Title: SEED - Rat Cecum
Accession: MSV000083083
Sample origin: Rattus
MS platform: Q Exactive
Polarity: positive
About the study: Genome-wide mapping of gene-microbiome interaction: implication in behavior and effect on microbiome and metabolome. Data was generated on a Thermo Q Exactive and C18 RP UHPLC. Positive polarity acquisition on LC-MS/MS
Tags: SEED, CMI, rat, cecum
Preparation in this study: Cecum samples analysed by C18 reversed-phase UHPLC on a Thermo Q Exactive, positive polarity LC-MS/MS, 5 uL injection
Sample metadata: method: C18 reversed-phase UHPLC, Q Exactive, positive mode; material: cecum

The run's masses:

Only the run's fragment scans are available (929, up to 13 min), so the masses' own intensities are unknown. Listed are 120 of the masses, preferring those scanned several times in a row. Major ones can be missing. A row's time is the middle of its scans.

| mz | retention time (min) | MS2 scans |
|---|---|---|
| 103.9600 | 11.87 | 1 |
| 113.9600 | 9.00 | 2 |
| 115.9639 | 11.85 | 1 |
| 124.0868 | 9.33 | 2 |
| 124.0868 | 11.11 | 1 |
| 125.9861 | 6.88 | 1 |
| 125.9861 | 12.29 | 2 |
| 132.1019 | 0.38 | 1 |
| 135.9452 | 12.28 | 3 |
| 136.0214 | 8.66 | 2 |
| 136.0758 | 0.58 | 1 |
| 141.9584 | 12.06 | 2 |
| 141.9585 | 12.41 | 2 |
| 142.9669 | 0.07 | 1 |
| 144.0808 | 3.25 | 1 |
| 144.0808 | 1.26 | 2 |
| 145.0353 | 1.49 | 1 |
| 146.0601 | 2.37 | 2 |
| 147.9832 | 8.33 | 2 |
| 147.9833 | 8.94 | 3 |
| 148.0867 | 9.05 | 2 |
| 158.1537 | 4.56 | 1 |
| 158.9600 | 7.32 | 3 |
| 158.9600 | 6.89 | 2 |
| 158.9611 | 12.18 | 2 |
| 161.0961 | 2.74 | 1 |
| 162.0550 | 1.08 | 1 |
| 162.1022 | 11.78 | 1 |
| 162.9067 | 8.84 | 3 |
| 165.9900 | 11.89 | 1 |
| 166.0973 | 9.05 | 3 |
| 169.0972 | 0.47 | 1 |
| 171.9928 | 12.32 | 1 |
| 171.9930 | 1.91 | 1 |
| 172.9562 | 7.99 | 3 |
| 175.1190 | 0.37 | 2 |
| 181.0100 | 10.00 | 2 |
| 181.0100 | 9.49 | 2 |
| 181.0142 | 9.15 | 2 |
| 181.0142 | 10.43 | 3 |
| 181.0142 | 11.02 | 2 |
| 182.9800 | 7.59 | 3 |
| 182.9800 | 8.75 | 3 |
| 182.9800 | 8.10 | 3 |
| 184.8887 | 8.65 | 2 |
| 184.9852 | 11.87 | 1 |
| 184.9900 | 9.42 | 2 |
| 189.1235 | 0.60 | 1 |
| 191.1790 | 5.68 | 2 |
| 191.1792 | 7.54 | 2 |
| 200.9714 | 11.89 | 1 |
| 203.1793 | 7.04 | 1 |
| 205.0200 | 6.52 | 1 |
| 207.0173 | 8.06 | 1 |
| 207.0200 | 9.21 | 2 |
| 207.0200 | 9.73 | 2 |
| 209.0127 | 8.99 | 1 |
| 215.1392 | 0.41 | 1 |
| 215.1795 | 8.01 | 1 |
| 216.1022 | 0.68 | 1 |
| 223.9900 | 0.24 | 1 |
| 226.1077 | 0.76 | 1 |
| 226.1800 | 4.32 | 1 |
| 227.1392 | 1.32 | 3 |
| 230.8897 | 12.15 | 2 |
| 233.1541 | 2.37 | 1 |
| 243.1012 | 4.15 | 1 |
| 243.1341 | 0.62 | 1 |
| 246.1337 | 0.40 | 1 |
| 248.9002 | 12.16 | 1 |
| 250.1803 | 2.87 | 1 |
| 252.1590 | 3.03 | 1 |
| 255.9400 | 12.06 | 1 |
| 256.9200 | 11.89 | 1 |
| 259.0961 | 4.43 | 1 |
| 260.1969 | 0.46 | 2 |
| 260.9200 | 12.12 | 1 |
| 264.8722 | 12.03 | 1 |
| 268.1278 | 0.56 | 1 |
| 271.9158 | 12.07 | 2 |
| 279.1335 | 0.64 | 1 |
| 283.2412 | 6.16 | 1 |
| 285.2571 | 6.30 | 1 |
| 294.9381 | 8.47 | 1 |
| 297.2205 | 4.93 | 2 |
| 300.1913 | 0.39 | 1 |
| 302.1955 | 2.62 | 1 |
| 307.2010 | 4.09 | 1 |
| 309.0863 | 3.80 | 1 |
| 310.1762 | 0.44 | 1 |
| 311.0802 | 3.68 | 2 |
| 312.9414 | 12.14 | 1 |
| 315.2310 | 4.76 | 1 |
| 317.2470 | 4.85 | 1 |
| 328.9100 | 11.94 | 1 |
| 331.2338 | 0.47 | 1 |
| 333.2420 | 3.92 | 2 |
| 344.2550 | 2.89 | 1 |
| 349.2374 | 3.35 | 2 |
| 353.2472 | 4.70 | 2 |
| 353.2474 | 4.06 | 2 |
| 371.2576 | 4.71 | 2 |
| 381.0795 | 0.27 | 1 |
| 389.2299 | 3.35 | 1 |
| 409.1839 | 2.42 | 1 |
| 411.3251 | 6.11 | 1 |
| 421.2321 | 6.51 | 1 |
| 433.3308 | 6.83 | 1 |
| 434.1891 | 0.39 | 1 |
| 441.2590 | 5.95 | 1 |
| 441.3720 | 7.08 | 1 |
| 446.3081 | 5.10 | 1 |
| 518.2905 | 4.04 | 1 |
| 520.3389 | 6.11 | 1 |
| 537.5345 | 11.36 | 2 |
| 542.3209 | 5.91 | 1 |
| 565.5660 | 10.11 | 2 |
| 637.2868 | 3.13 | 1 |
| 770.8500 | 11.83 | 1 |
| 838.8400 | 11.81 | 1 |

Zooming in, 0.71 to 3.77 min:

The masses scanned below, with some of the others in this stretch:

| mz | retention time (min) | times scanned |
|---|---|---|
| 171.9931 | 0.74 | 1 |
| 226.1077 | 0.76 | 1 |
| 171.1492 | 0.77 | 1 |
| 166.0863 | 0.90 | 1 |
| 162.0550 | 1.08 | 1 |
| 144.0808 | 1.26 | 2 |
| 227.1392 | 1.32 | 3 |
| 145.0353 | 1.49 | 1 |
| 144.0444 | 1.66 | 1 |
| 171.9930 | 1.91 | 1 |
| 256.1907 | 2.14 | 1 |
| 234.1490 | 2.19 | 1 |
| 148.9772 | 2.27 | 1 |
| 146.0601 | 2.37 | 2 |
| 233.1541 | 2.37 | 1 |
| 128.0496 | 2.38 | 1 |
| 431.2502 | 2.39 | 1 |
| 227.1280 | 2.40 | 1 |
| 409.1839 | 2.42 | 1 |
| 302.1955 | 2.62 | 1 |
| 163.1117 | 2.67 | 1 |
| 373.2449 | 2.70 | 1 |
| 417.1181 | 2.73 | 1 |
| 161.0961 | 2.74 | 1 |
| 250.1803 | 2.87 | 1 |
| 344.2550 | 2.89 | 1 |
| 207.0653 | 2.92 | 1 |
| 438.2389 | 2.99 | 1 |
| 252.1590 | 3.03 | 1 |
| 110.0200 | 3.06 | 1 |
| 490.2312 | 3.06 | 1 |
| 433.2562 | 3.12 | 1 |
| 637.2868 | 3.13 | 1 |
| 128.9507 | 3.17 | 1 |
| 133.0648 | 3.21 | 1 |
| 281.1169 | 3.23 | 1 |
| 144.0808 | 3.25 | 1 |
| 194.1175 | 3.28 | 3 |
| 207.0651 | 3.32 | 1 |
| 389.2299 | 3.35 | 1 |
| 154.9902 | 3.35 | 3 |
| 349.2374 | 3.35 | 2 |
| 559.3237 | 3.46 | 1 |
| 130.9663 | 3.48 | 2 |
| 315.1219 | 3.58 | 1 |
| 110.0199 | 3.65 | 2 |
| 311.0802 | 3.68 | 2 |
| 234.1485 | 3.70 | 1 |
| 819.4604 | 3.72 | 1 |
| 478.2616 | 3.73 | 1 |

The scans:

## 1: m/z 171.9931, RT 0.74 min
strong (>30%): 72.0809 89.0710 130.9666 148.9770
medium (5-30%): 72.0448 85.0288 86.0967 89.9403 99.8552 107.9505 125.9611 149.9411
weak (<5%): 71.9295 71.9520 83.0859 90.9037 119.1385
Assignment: Reads as inorganic or metal-containing ion. Estimated probability 0.80.

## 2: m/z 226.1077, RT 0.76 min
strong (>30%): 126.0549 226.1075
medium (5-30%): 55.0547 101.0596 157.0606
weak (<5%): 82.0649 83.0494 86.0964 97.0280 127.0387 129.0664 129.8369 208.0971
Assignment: Assigned ions: 126.0549 C6H8NO2+, 101.0596 C5H9O2+, 86.0964 C5H12N+, 83.0494 C5H7O+, 82.0649 C5H8N+, 55.0547 C4H7+. Tentative composition C11H16NO4+. Estimated probability 0.63.
Possible structures for C11H15NO4 [M+H]+ (probability):
- 5-(3-hydroxy-2-methyl-4-oxo-1-pyridinyl)pentanoic acid, Cc1c(O)c(=O)ccn1CCCCC(=O)O (0.35)
- something else (0.65)

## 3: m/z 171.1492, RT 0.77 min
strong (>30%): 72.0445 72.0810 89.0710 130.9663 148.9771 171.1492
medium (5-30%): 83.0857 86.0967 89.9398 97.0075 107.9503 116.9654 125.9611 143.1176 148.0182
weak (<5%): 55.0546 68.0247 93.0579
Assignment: Fragments: 143.1176 C7H15N2O+, 89.0710 C3H9N2O+, 86.0967 C5H12N+, 83.0857 C6H11+, 72.0810 C4H10N+, 72.0445 C3H6NO+. Tentative composition C9H19N2O+.

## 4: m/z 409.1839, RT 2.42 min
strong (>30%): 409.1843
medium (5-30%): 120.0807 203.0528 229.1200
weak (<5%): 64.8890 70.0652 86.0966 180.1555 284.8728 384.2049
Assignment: Losses from the precursor: C6H12O6 to 229.1200. Fragments with one fitting formula: 120.0807 C8H10N+, 86.0966 C5H12N+, 70.0652 C4H8N+.

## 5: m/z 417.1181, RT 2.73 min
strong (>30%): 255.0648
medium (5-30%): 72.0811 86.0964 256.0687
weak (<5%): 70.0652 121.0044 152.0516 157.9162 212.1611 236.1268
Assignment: Losses from the precursor: C6H10O5 to 255.0648. Fragments with one fitting formula: 86.0964 C5H12N+, 72.0811 C4H10N+.

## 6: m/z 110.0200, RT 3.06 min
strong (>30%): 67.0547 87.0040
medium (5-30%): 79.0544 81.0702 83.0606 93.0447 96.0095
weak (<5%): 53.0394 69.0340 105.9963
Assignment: Reads as inorganic or metal-containing ion. A better scan would help confirm this. Estimated probability 0.90.

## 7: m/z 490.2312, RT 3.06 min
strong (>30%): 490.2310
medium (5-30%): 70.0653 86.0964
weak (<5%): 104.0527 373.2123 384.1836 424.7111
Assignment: Tentatively COc1cc(C=CC(=O)NCCCCNCCCNC(=O)C=Cc2ccc(O)cc2)ccc1O or a related isomer (C26H33N3O5, [M+Na]+). Another ion of the same compound would help confirm this. Estimated probability 0.51.

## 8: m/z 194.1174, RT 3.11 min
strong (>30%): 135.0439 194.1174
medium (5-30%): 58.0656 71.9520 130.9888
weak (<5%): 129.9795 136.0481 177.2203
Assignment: Tentatively (4-carboxyphenyl)methyl-trimethylazanium, C[N+](C)(C)Cc1ccc(C(=O)O)cc1 (C11H16NO2, [M]+). Estimated probability 0.56.
Possible structures for C11H16NO2 [M]+ (probability):
- (4-carboxyphenyl)methyl-trimethylazanium, C[N+](C)(C)Cc1ccc(C(=O)O)cc1 (0.56)
- (3-carboxyphenyl)methyl-trimethylazanium, C[N+](C)(C)Cc1cccc(C(=O)O)c1 (0.06)
- something else (0.38)

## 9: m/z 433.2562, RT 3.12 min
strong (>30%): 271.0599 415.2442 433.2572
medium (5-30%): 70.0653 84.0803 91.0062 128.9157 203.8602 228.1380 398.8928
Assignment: The ion is C23H38NaO6+. A better scan would help confirm this.

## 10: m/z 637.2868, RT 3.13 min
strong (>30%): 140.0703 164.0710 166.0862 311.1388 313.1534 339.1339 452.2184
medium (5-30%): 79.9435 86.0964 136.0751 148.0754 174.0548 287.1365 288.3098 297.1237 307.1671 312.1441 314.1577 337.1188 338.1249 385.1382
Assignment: Tentative composition C33H41N4O9+. A better scan would help confirm this. Estimated probability 0.72.

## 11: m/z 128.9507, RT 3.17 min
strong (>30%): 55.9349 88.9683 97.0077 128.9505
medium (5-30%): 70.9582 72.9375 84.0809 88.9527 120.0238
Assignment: Reads as inorganic or metal-containing ion. Estimated probability 0.80.

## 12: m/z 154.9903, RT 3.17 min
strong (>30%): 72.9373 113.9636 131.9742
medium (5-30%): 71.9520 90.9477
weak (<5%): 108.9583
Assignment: Reads as inorganic or metal-containing ion. Estimated probability 0.80.

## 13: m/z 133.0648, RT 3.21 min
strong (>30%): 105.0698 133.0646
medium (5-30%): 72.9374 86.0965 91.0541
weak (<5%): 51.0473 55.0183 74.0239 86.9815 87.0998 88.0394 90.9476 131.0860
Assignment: Losses from the precursor: CO to 105.0698, C2H2O to 91.0541. Fragments with one fitting formula: 105.0698 C8H9+, 91.0541 C7H7+, 86.0965 C5H12N+.

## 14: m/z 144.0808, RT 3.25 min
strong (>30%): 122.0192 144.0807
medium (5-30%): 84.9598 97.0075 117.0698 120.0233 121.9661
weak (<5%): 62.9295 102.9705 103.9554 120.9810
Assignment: Tentative composition C10H10N+. May be an in-source fragment. Some main peaks are unassigned, so the spectrum may be mixed.

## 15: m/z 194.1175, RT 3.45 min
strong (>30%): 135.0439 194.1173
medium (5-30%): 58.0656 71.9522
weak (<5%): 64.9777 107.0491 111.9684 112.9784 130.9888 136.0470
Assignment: Peaks explained: 135.0439 C8H7O2+, 107.0491 C7H7O+, 58.0656 C3H8N+. C11H16NO2+; most likely C11H16NO2 as [M]+. No structure assigned. Estimated probability 0.80.
Possible structures for C11H16NO2 [M]+ (probability):
- (4-carboxyphenyl)methyl-trimethylazanium, C[N+](C)(C)Cc1ccc(C(=O)O)cc1 (0.48)
- (3-carboxyphenyl)methyl-trimethylazanium, C[N+](C)(C)Cc1cccc(C(=O)O)c1 (0.03)
- something else (0.49)

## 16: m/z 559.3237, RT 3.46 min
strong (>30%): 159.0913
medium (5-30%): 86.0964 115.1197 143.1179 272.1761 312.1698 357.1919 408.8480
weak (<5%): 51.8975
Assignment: Tentative composition C28H43N6O6+. Estimated probability 0.72.

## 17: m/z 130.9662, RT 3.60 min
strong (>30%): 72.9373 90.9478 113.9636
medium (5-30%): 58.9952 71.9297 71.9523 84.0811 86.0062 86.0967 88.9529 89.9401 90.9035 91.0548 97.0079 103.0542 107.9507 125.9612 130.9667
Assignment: Reads as inorganic or metal-containing ion. Estimated probability 0.80.

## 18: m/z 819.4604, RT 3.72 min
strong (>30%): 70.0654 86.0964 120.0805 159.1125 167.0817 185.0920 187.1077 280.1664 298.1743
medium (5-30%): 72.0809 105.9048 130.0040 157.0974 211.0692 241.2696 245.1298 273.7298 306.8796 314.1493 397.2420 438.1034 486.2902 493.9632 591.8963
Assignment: Fragments with one fitting formula: 167.0817 C8H11N2O2+, 159.1125 C7H15N2O2+, 120.0805 C8H10N+, 86.0964 C5H12N+, 70.0654 C4H8N+.

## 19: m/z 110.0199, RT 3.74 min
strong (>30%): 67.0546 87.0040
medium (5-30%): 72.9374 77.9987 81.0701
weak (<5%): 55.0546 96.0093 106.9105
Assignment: Reads as inorganic or metal-containing ion. A better scan would help confirm this. Estimated probability 0.90.

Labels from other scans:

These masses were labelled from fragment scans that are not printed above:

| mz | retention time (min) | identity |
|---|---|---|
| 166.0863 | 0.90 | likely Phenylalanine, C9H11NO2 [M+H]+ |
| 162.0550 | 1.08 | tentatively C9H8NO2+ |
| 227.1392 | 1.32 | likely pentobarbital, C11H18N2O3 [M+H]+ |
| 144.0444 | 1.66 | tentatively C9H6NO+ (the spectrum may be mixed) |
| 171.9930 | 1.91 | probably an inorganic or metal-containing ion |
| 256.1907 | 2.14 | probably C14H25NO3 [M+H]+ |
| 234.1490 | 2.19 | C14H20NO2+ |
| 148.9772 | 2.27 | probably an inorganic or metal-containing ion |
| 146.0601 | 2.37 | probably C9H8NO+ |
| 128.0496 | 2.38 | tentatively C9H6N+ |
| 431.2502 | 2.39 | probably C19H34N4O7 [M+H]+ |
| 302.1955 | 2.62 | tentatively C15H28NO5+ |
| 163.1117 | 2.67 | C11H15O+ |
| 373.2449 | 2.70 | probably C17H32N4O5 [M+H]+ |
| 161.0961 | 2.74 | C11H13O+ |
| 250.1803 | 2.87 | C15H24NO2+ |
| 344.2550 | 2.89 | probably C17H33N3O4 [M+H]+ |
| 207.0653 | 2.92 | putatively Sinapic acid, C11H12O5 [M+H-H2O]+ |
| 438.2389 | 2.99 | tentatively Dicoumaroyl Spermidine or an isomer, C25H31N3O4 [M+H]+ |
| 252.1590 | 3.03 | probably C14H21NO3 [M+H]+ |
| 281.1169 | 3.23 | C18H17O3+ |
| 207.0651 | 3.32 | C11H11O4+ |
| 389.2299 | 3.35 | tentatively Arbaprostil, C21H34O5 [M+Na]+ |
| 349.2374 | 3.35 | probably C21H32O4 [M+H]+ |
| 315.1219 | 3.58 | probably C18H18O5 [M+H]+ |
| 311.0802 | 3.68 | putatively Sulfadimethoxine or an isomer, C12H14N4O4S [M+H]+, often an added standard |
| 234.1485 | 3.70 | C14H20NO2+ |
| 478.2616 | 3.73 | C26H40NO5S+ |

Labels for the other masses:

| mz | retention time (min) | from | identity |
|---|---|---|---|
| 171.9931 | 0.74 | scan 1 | probably an inorganic or metal-containing ion |
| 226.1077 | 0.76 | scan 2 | tentatively C11H16NO4+ |
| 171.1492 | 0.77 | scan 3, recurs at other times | tentatively C9H19N2O+ (perhaps background, or a peak's tail) |
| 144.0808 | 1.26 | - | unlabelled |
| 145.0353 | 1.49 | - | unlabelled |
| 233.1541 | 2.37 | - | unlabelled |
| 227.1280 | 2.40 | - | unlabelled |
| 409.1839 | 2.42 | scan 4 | unlabelled |
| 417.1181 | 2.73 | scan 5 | unlabelled |
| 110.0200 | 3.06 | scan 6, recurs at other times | probably an inorganic or metal-containing ion (perhaps background, or a peak's tail) |
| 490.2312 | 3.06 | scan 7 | tentatively COc1cc(C=CC(=O)NCCCCNCCCNC(=O)C=Cc2ccc(O)cc2)ccc1O or an isomer, C26H33N3O5 [M+Na]+ |
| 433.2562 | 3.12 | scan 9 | probably C23H38NaO6+ |
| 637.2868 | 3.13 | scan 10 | tentatively C33H41N4O9+ |
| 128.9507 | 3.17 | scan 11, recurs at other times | probably an inorganic or metal-containing ion (perhaps background, or a peak's tail) |
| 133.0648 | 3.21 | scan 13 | unlabelled |
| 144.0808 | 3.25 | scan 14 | tentatively C10H10N+ (the spectrum may be mixed) |
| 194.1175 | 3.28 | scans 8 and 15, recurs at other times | tentatively (4-carboxyphenyl)methyl-trimethylazanium, C11H16NO2 [M]+, usually a lab contaminant (perhaps background, or a peak's tail) |
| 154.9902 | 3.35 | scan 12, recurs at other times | probably an inorganic or metal-containing ion (perhaps background, or a peak's tail) |
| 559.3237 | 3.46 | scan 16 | tentatively C28H43N6O6+ |
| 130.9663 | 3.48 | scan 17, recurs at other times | probably an inorganic or metal-containing ion (perhaps background, or a peak's tail) |
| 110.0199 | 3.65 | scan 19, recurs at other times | probably an inorganic or metal-containing ion (perhaps background, or a peak's tail) |
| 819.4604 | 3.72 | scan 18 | unlabelled |